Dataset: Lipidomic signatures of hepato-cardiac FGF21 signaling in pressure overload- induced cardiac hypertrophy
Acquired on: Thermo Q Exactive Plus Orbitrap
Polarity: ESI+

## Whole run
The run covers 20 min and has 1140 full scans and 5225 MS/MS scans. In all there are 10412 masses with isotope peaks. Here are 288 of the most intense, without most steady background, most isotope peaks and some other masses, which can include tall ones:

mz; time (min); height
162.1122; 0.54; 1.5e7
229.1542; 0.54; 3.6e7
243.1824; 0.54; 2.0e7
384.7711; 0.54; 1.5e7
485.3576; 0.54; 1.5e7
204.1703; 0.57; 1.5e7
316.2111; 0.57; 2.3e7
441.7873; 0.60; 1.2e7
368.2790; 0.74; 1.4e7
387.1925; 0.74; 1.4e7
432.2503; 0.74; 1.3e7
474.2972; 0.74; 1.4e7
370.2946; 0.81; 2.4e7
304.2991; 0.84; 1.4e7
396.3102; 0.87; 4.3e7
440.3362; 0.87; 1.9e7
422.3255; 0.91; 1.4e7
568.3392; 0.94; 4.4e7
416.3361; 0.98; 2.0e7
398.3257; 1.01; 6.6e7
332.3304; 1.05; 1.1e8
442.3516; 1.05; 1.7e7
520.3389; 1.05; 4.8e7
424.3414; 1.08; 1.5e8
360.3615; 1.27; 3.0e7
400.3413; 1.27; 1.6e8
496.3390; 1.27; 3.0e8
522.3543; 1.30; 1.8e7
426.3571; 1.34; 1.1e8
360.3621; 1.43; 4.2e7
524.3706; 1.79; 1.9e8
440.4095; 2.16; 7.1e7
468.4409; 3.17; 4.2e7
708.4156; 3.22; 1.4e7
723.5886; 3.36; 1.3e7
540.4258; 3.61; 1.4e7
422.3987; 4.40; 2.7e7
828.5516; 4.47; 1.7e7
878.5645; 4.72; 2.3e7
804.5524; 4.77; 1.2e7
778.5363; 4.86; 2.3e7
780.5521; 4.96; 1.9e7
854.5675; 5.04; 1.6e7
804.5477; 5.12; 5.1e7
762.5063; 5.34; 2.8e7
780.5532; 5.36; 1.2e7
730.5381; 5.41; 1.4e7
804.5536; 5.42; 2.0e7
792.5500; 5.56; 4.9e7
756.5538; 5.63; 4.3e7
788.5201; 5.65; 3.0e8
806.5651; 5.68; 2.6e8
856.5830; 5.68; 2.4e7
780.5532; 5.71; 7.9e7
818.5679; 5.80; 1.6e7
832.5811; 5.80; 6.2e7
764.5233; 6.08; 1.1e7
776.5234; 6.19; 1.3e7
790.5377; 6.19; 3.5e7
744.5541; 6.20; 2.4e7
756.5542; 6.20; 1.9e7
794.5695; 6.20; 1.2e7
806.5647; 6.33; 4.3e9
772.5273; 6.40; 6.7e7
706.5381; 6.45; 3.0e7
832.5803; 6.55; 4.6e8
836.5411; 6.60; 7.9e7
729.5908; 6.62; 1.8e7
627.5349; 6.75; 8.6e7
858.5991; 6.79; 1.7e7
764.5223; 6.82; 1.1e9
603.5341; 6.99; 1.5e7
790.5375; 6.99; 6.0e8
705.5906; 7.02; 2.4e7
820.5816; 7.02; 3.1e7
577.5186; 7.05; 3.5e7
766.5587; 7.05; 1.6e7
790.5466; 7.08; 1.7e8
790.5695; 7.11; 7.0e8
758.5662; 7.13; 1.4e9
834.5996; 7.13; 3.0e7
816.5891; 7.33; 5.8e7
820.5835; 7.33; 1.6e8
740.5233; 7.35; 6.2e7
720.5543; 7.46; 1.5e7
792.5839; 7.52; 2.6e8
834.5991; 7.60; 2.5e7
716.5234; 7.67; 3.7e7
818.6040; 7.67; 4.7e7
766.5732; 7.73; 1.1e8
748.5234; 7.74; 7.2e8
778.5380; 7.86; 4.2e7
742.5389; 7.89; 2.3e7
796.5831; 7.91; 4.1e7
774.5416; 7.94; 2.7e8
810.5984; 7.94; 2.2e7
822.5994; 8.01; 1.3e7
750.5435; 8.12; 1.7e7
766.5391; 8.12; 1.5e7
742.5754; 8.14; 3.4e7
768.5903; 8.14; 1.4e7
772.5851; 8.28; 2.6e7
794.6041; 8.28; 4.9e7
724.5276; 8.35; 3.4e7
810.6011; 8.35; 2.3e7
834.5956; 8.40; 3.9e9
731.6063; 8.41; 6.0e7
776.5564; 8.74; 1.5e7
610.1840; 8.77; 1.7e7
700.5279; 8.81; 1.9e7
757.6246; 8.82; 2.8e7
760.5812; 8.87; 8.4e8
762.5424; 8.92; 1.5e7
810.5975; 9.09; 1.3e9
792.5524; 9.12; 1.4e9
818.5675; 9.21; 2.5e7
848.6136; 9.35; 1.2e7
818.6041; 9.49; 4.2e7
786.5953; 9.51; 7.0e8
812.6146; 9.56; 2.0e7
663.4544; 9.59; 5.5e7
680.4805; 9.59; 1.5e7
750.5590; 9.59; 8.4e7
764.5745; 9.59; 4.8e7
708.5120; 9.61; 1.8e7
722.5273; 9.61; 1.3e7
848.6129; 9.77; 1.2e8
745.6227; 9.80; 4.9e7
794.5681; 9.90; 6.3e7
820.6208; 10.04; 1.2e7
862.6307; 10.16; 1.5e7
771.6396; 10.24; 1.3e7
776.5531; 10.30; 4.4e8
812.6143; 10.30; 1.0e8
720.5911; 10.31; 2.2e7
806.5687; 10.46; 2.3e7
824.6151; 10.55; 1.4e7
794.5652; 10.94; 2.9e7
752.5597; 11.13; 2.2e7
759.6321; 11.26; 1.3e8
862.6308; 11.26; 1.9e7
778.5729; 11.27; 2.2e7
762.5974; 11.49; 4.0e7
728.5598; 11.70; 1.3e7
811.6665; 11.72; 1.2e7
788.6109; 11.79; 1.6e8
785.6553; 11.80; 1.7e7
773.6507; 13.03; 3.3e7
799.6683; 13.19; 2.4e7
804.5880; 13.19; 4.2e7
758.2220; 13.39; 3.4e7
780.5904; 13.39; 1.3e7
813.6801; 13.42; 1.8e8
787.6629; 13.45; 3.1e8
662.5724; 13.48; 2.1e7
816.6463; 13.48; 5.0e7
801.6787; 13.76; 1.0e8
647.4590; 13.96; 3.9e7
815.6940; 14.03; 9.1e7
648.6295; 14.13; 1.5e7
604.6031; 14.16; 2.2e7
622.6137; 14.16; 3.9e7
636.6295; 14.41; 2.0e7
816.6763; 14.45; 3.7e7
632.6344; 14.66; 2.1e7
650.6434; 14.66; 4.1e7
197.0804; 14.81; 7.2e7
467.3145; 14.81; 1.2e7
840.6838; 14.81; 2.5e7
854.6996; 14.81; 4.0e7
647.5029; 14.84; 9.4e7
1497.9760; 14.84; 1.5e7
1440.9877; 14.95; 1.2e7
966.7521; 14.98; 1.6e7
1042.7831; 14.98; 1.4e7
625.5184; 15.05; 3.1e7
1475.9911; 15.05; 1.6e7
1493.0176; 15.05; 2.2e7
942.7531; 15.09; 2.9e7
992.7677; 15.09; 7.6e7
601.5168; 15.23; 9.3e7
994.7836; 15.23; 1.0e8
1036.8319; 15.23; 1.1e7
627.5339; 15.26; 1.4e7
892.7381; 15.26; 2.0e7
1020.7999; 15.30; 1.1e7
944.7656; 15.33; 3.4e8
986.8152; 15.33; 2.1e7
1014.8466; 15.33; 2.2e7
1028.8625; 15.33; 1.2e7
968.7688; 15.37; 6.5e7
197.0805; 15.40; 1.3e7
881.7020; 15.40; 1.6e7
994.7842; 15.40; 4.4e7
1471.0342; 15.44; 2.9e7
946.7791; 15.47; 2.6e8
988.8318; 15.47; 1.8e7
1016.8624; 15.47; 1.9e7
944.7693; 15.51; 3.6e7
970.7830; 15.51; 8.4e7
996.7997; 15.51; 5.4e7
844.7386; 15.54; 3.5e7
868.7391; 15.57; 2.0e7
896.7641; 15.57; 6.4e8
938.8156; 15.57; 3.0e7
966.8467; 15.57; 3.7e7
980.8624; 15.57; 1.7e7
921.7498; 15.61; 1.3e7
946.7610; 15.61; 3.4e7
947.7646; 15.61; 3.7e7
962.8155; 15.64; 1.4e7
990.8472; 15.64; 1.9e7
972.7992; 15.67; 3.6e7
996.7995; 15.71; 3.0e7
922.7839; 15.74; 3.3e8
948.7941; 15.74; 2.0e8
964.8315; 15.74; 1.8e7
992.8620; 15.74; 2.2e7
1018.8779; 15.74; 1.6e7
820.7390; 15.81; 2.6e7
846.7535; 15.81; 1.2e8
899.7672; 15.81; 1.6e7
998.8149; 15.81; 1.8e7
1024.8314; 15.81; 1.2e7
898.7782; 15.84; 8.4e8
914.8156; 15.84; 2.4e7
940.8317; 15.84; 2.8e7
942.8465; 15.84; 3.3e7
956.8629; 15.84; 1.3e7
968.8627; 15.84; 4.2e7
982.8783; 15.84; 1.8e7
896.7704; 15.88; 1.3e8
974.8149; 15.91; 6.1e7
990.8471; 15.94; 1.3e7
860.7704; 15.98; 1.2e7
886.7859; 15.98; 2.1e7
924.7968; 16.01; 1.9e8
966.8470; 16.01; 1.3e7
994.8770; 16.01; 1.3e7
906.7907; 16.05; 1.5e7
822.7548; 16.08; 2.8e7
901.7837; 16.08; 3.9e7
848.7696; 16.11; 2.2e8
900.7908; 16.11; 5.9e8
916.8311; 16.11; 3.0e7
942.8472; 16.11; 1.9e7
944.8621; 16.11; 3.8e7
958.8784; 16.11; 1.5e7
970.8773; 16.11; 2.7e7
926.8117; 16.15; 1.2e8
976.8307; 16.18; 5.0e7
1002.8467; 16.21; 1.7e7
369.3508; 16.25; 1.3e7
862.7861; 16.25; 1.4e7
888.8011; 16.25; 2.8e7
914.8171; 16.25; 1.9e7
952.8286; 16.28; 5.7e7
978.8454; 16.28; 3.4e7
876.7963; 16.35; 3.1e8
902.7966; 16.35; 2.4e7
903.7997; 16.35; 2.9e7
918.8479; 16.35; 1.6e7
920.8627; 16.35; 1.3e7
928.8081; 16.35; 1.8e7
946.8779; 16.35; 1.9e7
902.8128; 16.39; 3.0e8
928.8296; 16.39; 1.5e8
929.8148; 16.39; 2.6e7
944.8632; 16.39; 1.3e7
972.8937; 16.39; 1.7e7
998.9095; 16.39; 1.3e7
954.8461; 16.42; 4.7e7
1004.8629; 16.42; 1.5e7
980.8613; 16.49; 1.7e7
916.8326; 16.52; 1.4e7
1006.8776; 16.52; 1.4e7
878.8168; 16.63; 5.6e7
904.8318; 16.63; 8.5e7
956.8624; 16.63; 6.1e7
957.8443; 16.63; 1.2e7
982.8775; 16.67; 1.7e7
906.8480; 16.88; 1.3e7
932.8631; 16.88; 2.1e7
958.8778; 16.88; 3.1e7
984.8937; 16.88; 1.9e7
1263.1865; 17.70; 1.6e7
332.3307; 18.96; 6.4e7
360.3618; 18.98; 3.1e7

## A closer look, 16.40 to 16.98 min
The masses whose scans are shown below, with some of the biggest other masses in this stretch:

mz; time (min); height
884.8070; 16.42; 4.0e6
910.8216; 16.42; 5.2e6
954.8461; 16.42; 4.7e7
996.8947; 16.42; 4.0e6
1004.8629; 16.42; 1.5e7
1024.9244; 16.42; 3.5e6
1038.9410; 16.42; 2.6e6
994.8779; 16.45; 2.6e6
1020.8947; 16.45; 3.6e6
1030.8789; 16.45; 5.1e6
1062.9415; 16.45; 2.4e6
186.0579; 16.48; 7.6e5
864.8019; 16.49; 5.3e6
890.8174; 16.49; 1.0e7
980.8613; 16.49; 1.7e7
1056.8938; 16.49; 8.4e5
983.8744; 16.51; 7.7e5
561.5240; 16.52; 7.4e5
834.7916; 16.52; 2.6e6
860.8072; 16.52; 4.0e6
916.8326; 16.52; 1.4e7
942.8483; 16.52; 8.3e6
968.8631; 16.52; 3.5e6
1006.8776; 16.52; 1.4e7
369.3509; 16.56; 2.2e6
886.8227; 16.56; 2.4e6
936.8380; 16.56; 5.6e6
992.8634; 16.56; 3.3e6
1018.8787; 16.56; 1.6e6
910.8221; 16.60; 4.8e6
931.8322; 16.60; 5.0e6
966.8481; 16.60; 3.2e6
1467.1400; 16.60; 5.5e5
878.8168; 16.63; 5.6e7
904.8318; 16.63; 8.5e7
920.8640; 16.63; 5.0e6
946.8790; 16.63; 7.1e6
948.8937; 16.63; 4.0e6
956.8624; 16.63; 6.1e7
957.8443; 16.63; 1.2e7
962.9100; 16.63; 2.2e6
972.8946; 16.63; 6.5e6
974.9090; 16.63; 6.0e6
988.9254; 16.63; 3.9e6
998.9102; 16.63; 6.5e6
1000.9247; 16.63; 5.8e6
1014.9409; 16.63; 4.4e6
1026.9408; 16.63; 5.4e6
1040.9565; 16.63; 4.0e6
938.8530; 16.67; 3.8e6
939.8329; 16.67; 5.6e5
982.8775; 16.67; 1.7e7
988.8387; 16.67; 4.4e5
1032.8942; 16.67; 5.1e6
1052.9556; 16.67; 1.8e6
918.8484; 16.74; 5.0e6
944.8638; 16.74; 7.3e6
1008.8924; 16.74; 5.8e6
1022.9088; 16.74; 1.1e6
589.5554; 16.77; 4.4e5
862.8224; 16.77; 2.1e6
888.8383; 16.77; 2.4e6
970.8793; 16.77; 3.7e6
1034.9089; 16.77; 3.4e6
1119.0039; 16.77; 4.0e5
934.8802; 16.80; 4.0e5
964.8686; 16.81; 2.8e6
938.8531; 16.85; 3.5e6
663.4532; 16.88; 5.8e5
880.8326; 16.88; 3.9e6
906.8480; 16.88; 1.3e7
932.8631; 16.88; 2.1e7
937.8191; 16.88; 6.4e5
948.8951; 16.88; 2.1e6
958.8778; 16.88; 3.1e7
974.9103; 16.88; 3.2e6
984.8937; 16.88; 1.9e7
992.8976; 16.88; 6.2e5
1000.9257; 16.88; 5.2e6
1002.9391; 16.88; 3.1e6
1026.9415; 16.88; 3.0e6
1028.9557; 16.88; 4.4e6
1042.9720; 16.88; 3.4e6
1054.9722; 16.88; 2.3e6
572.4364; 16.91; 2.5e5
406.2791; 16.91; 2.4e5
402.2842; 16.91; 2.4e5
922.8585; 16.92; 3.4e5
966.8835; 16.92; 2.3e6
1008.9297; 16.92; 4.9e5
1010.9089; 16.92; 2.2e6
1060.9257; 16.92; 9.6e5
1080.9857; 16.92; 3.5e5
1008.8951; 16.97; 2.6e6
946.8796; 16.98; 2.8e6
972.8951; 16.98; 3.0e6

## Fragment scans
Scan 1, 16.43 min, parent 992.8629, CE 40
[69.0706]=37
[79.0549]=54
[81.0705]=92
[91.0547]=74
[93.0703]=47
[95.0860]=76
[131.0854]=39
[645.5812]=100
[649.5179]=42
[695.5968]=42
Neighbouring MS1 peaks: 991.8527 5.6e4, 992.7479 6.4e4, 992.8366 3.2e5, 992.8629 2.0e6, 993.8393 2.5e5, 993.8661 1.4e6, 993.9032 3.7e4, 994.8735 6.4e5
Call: Ion C64H114NO6+, likely [M+NH4]+ of C64H110O6; structure open. (p = 0.95). Likely class: Glycerolipids.
Fragment ions:
695.5968: C46H79O4+
649.5179: C43H69O4+
645.5812: C42H77O4+
131.0854: C10H11+
95.0860: C7H11+
93.0703: C7H9+
91.0547: C7H7+
81.0705: C6H9+
79.0549: C6H7+
69.0706: C5H9+

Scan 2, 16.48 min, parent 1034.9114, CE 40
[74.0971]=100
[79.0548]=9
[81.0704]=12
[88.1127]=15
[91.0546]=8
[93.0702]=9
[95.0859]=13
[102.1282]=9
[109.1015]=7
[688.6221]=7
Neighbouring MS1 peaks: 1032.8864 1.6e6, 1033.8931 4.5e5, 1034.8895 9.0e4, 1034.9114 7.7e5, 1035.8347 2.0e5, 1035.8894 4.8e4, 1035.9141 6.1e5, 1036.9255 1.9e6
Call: Ion formula probably C65H121NNaO6+. This ion alone may not settle the call. (p = 0.84).
Fragment ions:
109.1015: C8H13+
102.1282: C6H16N+
95.0859: C7H11+
93.0702: C7H9+
91.0546: C7H7+
88.1127: C5H14N+
81.0704: C6H9+
79.0548: C6H7+
74.0971: C4H12N+

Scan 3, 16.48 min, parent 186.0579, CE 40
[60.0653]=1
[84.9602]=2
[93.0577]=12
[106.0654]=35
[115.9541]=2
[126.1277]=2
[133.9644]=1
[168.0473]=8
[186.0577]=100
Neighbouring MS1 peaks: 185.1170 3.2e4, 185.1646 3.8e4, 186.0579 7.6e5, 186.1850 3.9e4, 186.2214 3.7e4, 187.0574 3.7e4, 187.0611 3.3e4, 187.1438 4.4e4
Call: Ion C8H12NO2S+, likely [M+H]+ of C8H11NO2S; structure open. A better scan would help confirm this. (p = 0.75).
Fragment ions:
186.0577: C8H12NO2S+ precursor
168.0473: C8H10NOS+ (loss of H2O)
106.0654: C7H8N+ (loss of CH4O2S)
93.0577: C6H7N+•

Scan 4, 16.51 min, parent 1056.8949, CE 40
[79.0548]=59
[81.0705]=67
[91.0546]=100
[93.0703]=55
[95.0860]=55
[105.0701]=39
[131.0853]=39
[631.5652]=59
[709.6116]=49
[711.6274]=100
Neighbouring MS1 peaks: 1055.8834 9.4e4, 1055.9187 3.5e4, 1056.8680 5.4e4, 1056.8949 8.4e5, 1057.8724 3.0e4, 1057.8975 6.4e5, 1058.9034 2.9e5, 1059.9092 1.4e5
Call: Fragments with one fitting formula: 131.0853 C10H11+, 105.0701 C8H9+, 95.0860 C7H11+, 93.0703 C7H9+, 91.0546 C7H7+, 81.0705 C6H9+, 79.0548 C6H7+. Often a marker: 91.0546 (benzyl or tropylium); isomers are possible.

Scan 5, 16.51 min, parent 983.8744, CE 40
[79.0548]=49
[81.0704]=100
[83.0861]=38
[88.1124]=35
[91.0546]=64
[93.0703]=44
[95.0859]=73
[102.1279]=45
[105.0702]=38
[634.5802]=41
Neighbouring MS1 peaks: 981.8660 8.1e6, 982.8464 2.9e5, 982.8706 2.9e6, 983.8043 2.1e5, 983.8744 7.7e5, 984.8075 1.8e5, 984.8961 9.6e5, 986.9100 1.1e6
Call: The ion is C62H115N2O6+. This ion alone may not settle the call. (p = 0.98).
Fragment ions:
634.5802: C40H76NO4+
105.0702: C8H9+
102.1279: C6H16N+
95.0859: C7H11+
93.0703: C7H9+
91.0546: C7H7+
88.1124: C5H14N+
83.0861: C6H11+
81.0704: C6H9+
79.0548: C6H7+

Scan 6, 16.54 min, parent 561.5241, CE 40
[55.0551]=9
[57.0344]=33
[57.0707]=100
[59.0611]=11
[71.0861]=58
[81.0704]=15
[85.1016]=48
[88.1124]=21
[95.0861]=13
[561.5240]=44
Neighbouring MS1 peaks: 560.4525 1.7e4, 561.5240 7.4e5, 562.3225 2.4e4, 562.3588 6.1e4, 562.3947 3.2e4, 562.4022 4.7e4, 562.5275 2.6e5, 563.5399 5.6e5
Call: Precursor ion composition C37H69O3+; no structure assigned.
Fragment ions:
561.5240: C37H69O3+ precursor
95.0861: C7H11+
85.1016: C6H13+
81.0704: C6H9+
71.0861: C5H11+
57.0707: C4H9+
57.0344: C3H5O+
55.0551: C4H7+

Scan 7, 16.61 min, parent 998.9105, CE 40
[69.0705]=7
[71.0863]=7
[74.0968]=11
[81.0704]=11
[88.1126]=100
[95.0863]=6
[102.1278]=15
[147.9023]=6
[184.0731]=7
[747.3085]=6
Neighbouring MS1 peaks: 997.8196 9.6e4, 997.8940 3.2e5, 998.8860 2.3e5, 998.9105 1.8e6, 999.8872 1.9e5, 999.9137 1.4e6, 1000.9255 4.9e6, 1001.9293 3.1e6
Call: The ion is C64H120NO6+. (p = 0.92).
Fragment ions:
95.0863: C7H11+
81.0704: C6H9+
71.0863: C5H11+
69.0705: C5H9+

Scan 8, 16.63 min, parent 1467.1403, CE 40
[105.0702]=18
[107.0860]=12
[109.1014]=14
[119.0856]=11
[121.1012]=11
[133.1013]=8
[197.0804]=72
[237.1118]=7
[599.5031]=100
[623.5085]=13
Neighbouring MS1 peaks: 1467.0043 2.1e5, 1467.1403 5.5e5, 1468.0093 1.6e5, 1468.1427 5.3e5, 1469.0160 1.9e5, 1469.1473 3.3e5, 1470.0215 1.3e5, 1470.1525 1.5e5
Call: Fragments with one fitting formula: 133.1013 C10H13+, 121.1012 C9H13+, 119.0856 C9H11+, 109.1014 C8H13+, 107.0860 C8H11+, 105.0702 C8H9+.

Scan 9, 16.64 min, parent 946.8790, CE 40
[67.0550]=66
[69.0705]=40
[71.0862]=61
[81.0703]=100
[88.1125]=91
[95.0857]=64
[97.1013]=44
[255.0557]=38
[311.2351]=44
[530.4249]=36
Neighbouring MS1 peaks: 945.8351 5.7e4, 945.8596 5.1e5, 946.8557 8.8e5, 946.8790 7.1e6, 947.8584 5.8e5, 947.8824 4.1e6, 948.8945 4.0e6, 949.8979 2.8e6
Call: The ion is C60H116NO6+. (p = 1.00).
Fragment ions:
97.1013: C7H13+
95.0857: C7H11+
81.0703: C6H9+
71.0862: C5H11+
69.0705: C5H9+
67.0550: C5H7+

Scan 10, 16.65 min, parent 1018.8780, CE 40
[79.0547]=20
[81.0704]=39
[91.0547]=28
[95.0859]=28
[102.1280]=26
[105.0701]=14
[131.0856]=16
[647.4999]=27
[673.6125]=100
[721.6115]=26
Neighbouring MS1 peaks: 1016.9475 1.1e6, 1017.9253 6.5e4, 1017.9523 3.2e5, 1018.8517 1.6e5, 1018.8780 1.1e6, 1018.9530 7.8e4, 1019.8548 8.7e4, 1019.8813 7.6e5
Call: The ion is C66H116NO6+. (p = 0.98). Likely class: Glycerolipids.
Fragment ions:
721.6115: C48H81O4+
673.6125: C44H81O4+
131.0856: C10H11+
105.0701: C8H9+
95.0859: C7H11+
91.0547: C7H7+
81.0704: C6H9+
79.0547: C6H7+

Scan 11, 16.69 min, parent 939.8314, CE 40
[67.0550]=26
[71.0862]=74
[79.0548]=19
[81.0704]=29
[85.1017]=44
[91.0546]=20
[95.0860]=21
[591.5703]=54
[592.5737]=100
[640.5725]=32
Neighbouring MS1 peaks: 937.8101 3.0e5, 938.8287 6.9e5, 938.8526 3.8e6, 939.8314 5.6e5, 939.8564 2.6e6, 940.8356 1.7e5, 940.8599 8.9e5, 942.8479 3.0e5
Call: The ion is C59H112NaO6+. (p = 0.90) Likely class: Glycerolipids. This ion alone may not settle the call. The spectrum may be mixed.
Fragment ions:
95.0860: C7H11+
91.0546: C7H7+
85.1017: C6H13+
81.0704: C6H9+
79.0548: C6H7+
71.0862: C5H11+
67.0550: C5H7+

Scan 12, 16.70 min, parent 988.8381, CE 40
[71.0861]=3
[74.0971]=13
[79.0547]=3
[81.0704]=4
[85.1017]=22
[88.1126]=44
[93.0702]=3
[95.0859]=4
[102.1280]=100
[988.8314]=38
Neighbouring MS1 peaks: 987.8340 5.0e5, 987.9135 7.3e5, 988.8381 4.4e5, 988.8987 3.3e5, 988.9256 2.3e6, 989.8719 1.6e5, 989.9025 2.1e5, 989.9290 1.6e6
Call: Fragments with one fitting formula: 102.1280 C6H16N+, 88.1126 C5H14N+, 85.1017 C6H13+, 74.0971 C4H12N+. The spectrum may be mixed.

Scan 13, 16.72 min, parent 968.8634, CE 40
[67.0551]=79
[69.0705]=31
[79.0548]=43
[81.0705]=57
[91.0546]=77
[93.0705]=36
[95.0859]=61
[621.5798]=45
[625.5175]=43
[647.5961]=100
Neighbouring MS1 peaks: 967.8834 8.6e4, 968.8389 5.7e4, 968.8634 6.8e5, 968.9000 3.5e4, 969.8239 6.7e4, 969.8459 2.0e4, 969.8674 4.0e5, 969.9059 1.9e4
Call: The ion is C62H114NO6+. (p = 0.98). Likely class: Glycerolipids.
Fragment ions:
647.5961: C42H79O4+
625.5175: C41H69O4+
95.0859: C7H11+
93.0705: C7H9+
91.0546: C7H7+
81.0705: C6H9+
79.0548: C6H7+
69.0705: C5H9+
67.0551: C5H7+

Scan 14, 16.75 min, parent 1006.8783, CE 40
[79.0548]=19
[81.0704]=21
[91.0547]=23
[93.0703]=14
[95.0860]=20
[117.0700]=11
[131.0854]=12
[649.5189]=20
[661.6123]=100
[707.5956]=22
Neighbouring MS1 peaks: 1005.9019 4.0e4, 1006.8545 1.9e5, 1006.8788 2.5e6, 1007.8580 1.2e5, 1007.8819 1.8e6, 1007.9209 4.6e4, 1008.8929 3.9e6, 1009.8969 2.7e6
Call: Level 3: TG 62:7 | C65H112O6 | [M+NH4]+. Sum composition; the individual chains are not resolved.
Fragment ions:
707.5956: C47H79O4+
661.6123: C43H81O4+
649.5189: C43H69O4+
131.0854: C10H11+
117.0700: C9H9+
95.0860: C7H11+
93.0703: C7H9+
91.0547: C7H7+
81.0704: C6H9+
79.0548: C6H7+

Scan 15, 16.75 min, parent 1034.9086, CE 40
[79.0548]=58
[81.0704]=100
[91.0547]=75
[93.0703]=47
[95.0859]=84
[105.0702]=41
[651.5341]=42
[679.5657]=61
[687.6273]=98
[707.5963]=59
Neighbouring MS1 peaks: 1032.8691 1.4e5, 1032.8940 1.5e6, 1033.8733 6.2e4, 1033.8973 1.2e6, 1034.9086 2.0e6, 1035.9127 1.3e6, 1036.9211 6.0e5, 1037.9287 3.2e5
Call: The ion is C67H120NO6+. (p = 0.98). Likely class: Glycerolipids.
Fragment ions:
707.5963: C47H79O4+
687.6273: C45H83O4+
679.5657: C45H75O4+
651.5341: C43H71O4+
105.0702: C8H9+
95.0859: C7H11+
93.0703: C7H9+
91.0547: C7H7+
81.0704: C6H9+
79.0548: C6H7+

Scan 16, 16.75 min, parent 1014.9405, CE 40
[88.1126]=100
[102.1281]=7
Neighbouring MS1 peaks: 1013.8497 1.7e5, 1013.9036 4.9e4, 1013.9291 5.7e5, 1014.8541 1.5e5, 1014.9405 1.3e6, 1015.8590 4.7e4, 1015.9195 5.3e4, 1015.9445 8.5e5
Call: The ion is C65H124NO6+. (p = 0.94) Likely class: Glycerolipids.

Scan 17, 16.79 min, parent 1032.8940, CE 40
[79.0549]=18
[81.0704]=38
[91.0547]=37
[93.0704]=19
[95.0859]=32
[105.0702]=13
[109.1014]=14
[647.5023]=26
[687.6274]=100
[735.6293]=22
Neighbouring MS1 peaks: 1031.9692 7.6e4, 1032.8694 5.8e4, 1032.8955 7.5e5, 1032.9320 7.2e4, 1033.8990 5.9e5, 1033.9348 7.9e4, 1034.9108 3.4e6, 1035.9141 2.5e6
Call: Ion formula probably C67H118NO6+.
Fragment ions:
735.6293: C49H83O4+
687.6274: C45H83O4+
647.5023: C43H67O4+
109.1014: C8H13+
105.0702: C8H9+
95.0859: C7H11+
93.0704: C7H9+
91.0547: C7H7+
81.0704: C6H9+
79.0549: C6H7+

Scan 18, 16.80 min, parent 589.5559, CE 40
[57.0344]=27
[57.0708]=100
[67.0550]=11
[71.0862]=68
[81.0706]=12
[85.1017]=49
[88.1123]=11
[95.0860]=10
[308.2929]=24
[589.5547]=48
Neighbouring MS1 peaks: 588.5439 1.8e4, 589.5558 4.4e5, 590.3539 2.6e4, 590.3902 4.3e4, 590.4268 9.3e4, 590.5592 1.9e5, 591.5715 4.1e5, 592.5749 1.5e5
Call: The ion is C39H73O3+. (p = 0.96).
Structure candidates for C39H72O3 [M+H]+, most likely first:
CCCCCCCCCCCCCCCCOCC(CO)OCCCCCCCCC1CCC2C(C1)C1C3CCC3C21: 0.10
not listed: 0.90
Fragment ions:
589.5547: C39H73O3+ precursor
95.0860: C7H11+
85.1017: C6H13+
81.0706: C6H9+
71.0862: C5H11+
67.0550: C5H7+
57.0708: C4H9+
57.0344: C3H5O+

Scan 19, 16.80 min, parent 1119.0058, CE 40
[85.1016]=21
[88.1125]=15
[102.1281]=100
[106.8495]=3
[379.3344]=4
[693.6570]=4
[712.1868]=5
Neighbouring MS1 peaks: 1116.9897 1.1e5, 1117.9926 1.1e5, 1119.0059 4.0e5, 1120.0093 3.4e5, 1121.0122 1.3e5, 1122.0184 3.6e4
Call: Fragments with one fitting formula: 102.1281 C6H16N+, 88.1125 C5H14N+, 85.1016 C6H13+.

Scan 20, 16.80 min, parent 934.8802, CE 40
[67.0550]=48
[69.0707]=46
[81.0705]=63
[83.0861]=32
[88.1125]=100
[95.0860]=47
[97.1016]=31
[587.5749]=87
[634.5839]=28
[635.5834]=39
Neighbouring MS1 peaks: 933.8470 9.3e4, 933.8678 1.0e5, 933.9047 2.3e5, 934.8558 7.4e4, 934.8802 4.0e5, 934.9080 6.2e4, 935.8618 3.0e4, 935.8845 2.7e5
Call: The ion is C59H116NO6+. (p = 0.93).
Fragment ions:
587.5749: C40H75O2+
97.1016: C7H13+
95.0860: C7H11+
83.0861: C6H11+
81.0705: C6H9+
69.0707: C5H9+
67.0550: C5H7+

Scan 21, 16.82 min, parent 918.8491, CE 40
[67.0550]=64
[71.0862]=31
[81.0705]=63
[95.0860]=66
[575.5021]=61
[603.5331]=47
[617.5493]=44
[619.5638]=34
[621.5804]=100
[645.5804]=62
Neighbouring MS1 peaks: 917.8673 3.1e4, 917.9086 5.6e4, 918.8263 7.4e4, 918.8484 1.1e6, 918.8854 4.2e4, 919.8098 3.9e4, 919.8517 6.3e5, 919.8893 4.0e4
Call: The ion is C58H112NO6+. (p = 1.00). Likely class: Glycerolipids.
Fragment ions:
645.5804: C42H77O4+
621.5804: C40H77O4+
617.5493: C40H73O4+
603.5331: C39H71O4+
575.5021: C37H67O4+
95.0860: C7H11+
81.0705: C6H9+
71.0862: C5H11+
67.0550: C5H7+

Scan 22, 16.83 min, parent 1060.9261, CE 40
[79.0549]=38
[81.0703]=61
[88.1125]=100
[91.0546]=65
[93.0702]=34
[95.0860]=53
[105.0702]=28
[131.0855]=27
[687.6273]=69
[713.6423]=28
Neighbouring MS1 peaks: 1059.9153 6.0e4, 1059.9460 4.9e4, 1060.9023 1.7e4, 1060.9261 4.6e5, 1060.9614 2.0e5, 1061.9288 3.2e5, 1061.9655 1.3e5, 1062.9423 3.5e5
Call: The ion is C69H122NO6+. (p = 0.92). Likely class: Glycerolipids.
Fragment ions:
713.6423: C47H85O4+
687.6273: C45H83O4+
131.0855: C10H11+
105.0702: C8H9+
95.0860: C7H11+
93.0702: C7H9+
91.0546: C7H7+
81.0703: C6H9+
79.0549: C6H7+

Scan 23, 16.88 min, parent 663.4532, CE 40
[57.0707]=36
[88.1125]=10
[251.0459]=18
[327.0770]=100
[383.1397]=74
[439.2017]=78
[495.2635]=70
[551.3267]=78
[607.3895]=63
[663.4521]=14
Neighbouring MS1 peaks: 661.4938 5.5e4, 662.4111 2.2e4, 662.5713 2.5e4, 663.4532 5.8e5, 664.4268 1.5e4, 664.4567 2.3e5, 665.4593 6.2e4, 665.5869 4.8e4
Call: Ion formula probably C42H64O4P+. The call may need more than this one scan.

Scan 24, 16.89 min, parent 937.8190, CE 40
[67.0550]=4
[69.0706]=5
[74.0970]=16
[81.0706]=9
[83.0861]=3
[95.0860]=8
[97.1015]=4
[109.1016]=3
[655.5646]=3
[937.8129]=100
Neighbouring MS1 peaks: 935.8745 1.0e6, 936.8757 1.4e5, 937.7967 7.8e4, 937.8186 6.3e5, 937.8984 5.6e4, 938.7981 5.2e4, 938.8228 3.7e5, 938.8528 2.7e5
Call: Fragments with one fitting formula: 109.1016 C8H13+, 97.1015 C7H13+, 95.0860 C7H11+, 83.0861 C6H11+, 81.0706 C6H9+, 74.0970 C4H12N+, 69.0706 C5H9+, 67.0550 C5H7+.

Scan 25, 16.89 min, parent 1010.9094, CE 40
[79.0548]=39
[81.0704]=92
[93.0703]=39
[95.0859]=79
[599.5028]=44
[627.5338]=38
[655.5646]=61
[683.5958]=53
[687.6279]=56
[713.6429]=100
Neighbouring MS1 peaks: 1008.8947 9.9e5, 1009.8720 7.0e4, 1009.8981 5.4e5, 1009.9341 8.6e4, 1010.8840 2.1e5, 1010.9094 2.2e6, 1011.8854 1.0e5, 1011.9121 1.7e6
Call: triacylglycerol; TG 62:5; C65H116O6; [M+NH4]+.
Fragment ions:
713.6429: C47H85O4+
687.6279: C45H83O4+
683.5958: C45H79O4+
655.5646: C43H75O4+
627.5338: C41H71O4+
599.5028: C39H67O4+
95.0859: C7H11+
93.0703: C7H9+
81.0704: C6H9+
79.0548: C6H7+

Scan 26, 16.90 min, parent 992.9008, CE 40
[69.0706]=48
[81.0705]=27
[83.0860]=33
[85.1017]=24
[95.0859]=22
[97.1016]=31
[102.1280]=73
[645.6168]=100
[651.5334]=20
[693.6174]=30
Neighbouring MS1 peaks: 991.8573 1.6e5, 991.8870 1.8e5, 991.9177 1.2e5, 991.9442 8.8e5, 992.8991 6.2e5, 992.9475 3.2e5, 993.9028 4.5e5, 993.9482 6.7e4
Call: The ion is C65H118NO5+. This ion alone may not settle the call. (p = 0.94).
Fragment ions:
693.6174: C47H81O3+
651.5334: C43H71O4+
645.6168: C43H81O3+
102.1280: C6H16N+
97.1016: C7H13+
95.0859: C7H11+
85.1017: C6H13+
83.0860: C6H11+
81.0705: C6H9+
69.0706: C5H9+

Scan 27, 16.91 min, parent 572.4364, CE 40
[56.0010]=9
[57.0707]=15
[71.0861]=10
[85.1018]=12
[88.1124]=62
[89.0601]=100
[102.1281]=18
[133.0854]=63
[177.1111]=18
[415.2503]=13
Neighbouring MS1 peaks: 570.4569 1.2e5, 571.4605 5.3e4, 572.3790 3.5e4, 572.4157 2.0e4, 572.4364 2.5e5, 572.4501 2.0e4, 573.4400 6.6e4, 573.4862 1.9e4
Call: The ion is C28H62NO10+. (p = 0.98). Likely class: Organooxygen compounds. A better scan would help confirm this.
Fragment ions:
133.0854: C6H13O3+
89.0601: C4H9O2+
85.1018: C6H13+
71.0861: C5H11+
57.0707: C4H9+

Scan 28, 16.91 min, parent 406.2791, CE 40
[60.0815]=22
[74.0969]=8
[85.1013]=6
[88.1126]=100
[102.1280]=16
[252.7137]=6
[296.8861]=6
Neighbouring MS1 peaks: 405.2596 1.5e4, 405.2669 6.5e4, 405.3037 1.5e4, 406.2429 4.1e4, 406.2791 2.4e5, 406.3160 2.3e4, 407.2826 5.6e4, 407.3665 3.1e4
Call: Fragments with one fitting formula: 102.1280 C6H16N+, 88.1126 C5H14N+, 85.1013 C6H13+, 74.0969 C4H12N+, 60.0815 C3H10N+. Formula candidates: C20H40NO7+, score 0.90.

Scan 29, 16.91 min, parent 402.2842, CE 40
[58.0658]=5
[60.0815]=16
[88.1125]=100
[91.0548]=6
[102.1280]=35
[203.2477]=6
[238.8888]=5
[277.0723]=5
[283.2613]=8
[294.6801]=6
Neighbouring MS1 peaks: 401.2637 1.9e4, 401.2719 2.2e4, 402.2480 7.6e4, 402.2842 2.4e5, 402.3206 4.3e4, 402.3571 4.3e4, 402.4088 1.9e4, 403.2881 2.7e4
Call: Ion formula probably C21H40NO6+. (p = 0.72).
Fragment ions:
102.1280: C6H16N+
91.0548: C7H7+
88.1125: C5H14N+
60.0815: C3H10N+
58.0658: C3H8N+

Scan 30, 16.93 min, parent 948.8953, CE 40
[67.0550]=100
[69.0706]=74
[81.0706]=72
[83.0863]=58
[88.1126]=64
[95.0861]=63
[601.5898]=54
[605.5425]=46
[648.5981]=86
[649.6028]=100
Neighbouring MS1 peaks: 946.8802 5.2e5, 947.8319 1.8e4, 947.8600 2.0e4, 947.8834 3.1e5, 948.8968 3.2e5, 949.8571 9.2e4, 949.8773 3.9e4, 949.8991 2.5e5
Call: Ion formula probably C60H118NO6+. (p = 0.73).
Fragment ions:
648.5981: C41H78NO4+
605.5425: C38H71NO4+•
95.0861: C7H11+
83.0863: C6H11+
81.0706: C6H9+
69.0706: C5H9+
67.0550: C5H7+

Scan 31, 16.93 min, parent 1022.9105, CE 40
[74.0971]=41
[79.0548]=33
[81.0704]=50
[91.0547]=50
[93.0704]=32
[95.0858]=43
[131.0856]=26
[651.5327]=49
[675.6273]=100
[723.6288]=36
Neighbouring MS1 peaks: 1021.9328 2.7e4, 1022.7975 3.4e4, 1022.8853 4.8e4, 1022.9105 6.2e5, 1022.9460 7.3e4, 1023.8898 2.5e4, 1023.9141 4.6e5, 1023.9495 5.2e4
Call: Ion formula probably C66H120NO6+. A better scan would help confirm this. (p = 0.70).
Fragment ions:
723.6288: C48H83O4+
675.6273: C44H83O4+
131.0856: C10H11+
95.0858: C7H11+
93.0704: C7H9+
91.0547: C7H7+
81.0704: C6H9+
79.0548: C6H7+

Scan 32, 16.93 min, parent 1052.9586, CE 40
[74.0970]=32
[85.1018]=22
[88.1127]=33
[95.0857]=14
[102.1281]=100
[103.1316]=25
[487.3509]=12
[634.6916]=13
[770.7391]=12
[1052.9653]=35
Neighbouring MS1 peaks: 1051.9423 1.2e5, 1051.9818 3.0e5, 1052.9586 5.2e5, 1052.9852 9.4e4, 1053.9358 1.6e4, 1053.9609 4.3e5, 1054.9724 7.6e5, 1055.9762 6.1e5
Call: Fragments with one fitting formula: 102.1281 C6H16N+, 95.0857 C7H11+, 88.1127 C5H14N+, 85.1018 C6H13+, 74.0970 C4H12N+.

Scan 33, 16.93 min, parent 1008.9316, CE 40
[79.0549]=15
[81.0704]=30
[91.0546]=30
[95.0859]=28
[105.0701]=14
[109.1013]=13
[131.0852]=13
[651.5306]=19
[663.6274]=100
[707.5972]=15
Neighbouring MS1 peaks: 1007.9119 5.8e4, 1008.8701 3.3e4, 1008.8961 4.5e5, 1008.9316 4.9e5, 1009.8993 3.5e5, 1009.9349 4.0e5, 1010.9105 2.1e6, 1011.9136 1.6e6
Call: Ion formula probably C66H122NO5+. This ion alone may not settle the call. (p = 0.57).
Fragment ions:
663.6274: C43H83O4+
131.0852: C10H11+
109.1013: C8H13+
105.0701: C8H9+
95.0859: C7H11+
91.0546: C7H7+
81.0704: C6H9+
79.0549: C6H7+

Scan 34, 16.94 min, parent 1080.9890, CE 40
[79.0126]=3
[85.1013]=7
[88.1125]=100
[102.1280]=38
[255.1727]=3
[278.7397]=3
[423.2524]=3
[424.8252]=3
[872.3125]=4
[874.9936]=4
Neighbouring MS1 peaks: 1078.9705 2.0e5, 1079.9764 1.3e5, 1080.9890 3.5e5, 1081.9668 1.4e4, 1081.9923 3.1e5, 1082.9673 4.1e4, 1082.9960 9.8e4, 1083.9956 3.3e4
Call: Fragments with one fitting formula: 102.1280 C6H16N+, 88.1125 C5H14N+, 85.1013 C6H13+.

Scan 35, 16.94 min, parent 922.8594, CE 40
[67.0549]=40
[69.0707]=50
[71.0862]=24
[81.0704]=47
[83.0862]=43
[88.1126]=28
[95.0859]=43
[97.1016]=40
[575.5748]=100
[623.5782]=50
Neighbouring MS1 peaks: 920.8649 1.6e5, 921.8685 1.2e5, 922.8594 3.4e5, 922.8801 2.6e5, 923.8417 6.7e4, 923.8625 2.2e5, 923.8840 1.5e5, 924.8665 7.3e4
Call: Fragments with one fitting formula: 97.1016 C7H13+, 95.0859 C7H11+, 88.1126 C5H14N+, 83.0862 C6H11+, 81.0704 C6H9+, 71.0862 C5H11+, 69.0707 C5H9+, 67.0549 C5H7+.

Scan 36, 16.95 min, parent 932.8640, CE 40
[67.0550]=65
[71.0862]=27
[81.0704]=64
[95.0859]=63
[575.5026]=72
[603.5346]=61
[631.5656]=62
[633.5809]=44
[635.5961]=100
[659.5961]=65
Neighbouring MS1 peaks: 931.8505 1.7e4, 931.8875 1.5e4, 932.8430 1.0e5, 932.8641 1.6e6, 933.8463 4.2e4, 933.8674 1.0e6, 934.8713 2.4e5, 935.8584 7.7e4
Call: triacylglycerol; TG 56:2; C59H110O6; [M+NH4]+.
Fragment ions:
659.5961: C43H79O4+
635.5961: C41H79O4+
633.5809: C41H77O4+
631.5656: C41H75O4+
603.5346: C39H71O4+
575.5026: C37H67O4+
95.0859: C7H11+
81.0704: C6H9+
71.0862: C5H11+
67.0550: C5H7+

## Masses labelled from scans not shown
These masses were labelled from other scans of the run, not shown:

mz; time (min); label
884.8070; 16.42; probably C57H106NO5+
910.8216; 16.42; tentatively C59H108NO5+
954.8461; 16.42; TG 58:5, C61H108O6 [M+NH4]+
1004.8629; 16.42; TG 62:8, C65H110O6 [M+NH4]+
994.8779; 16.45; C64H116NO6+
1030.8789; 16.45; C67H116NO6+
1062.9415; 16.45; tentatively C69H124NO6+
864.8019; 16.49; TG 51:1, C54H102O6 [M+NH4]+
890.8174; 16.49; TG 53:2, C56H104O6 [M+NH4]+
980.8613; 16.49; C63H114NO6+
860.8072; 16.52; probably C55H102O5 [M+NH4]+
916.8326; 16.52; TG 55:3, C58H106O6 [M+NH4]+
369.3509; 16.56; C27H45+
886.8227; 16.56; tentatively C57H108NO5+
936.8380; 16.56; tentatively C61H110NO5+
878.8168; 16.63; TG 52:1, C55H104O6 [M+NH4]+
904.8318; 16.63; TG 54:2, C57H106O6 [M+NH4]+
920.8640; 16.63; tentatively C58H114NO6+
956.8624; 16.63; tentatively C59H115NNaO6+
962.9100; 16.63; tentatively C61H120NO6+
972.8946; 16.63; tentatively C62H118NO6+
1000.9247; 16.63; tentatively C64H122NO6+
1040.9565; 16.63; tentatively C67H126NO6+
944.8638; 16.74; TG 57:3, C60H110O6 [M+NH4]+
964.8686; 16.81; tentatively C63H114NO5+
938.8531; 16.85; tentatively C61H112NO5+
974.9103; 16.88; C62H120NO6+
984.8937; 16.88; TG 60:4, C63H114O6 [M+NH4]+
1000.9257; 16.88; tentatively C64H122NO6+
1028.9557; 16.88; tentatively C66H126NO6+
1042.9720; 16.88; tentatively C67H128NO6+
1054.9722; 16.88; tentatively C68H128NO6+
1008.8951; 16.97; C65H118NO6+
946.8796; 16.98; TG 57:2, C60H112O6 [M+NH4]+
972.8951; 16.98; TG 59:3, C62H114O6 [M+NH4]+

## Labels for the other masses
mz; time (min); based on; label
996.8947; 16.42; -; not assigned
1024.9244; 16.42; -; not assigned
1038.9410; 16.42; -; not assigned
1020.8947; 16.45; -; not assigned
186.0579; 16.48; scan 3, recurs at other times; probably C8H11NO2S [M+H]+ (perhaps background, or a peak's tail)
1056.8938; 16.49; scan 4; not assigned
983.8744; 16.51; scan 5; probably C62H115N2O6+
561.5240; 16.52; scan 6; C37H69O3+
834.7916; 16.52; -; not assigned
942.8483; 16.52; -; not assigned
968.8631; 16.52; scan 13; C62H114NO6+
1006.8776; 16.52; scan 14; TG 62:7, C65H112O6 [M+NH4]+
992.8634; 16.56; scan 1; probably C64H110O6 [M+NH4]+
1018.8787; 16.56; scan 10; C66H116NO6+
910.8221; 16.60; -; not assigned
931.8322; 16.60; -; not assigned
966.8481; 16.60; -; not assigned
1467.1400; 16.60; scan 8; not assigned
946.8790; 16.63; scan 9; C60H116NO6+
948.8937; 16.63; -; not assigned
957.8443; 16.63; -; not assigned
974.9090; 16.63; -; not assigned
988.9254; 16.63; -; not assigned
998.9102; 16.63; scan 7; C64H120NO6+
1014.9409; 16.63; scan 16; C65H124NO6+
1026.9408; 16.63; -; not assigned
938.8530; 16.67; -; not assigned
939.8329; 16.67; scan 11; probably C59H112NaO6+ (the spectrum may be mixed)
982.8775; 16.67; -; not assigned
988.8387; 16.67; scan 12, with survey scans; probably an isotope peak of 987.8339
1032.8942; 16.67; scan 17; tentatively C67H118NO6+
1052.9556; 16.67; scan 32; not assigned
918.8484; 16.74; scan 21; C58H112NO6+
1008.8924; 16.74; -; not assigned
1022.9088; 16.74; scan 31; tentatively C66H120NO6+
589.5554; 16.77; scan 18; C39H73O3+
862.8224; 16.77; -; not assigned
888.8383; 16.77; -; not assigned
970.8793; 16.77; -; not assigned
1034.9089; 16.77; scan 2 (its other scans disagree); tentatively C65H121NNaO6+
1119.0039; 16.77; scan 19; not assigned
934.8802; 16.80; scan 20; C59H116NO6+
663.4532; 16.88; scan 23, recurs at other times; tentatively C42H64O4P+ (perhaps background, or a peak's tail)
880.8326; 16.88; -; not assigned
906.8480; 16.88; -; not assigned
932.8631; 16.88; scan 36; TG 56:2, C59H110O6 [M+NH4]+
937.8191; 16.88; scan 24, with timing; probably [M+Na]+ of the molecule that gives 932.8631 (TG 56:2)
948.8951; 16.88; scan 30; tentatively C60H118NO6+
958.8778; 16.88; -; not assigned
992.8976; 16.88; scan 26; probably C65H118NO5+
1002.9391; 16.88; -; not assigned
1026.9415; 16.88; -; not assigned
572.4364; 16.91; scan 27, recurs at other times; probably C28H62NO10+ (perhaps background, or a peak's tail)
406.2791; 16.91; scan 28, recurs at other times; not assigned (perhaps background, or a peak's tail)
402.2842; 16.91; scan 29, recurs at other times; tentatively C21H40NO6+ (perhaps background, or a peak's tail)
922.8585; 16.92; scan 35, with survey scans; probably an isotope peak of 920.8641
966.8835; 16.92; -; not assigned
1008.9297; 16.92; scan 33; tentatively C66H122NO5+
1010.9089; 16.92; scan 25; TG 62:5, C65H116O6 [M+NH4]+
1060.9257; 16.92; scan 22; C69H122NO6+
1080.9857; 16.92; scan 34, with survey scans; probably an isotope peak of 1078.9725

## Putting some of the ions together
- At 16.88 min, 2 masses probably come from one molecule, TG 56:2 (C59H110O6): 932.8631 [M+NH4]+ and 937.8191 [M+Na]+.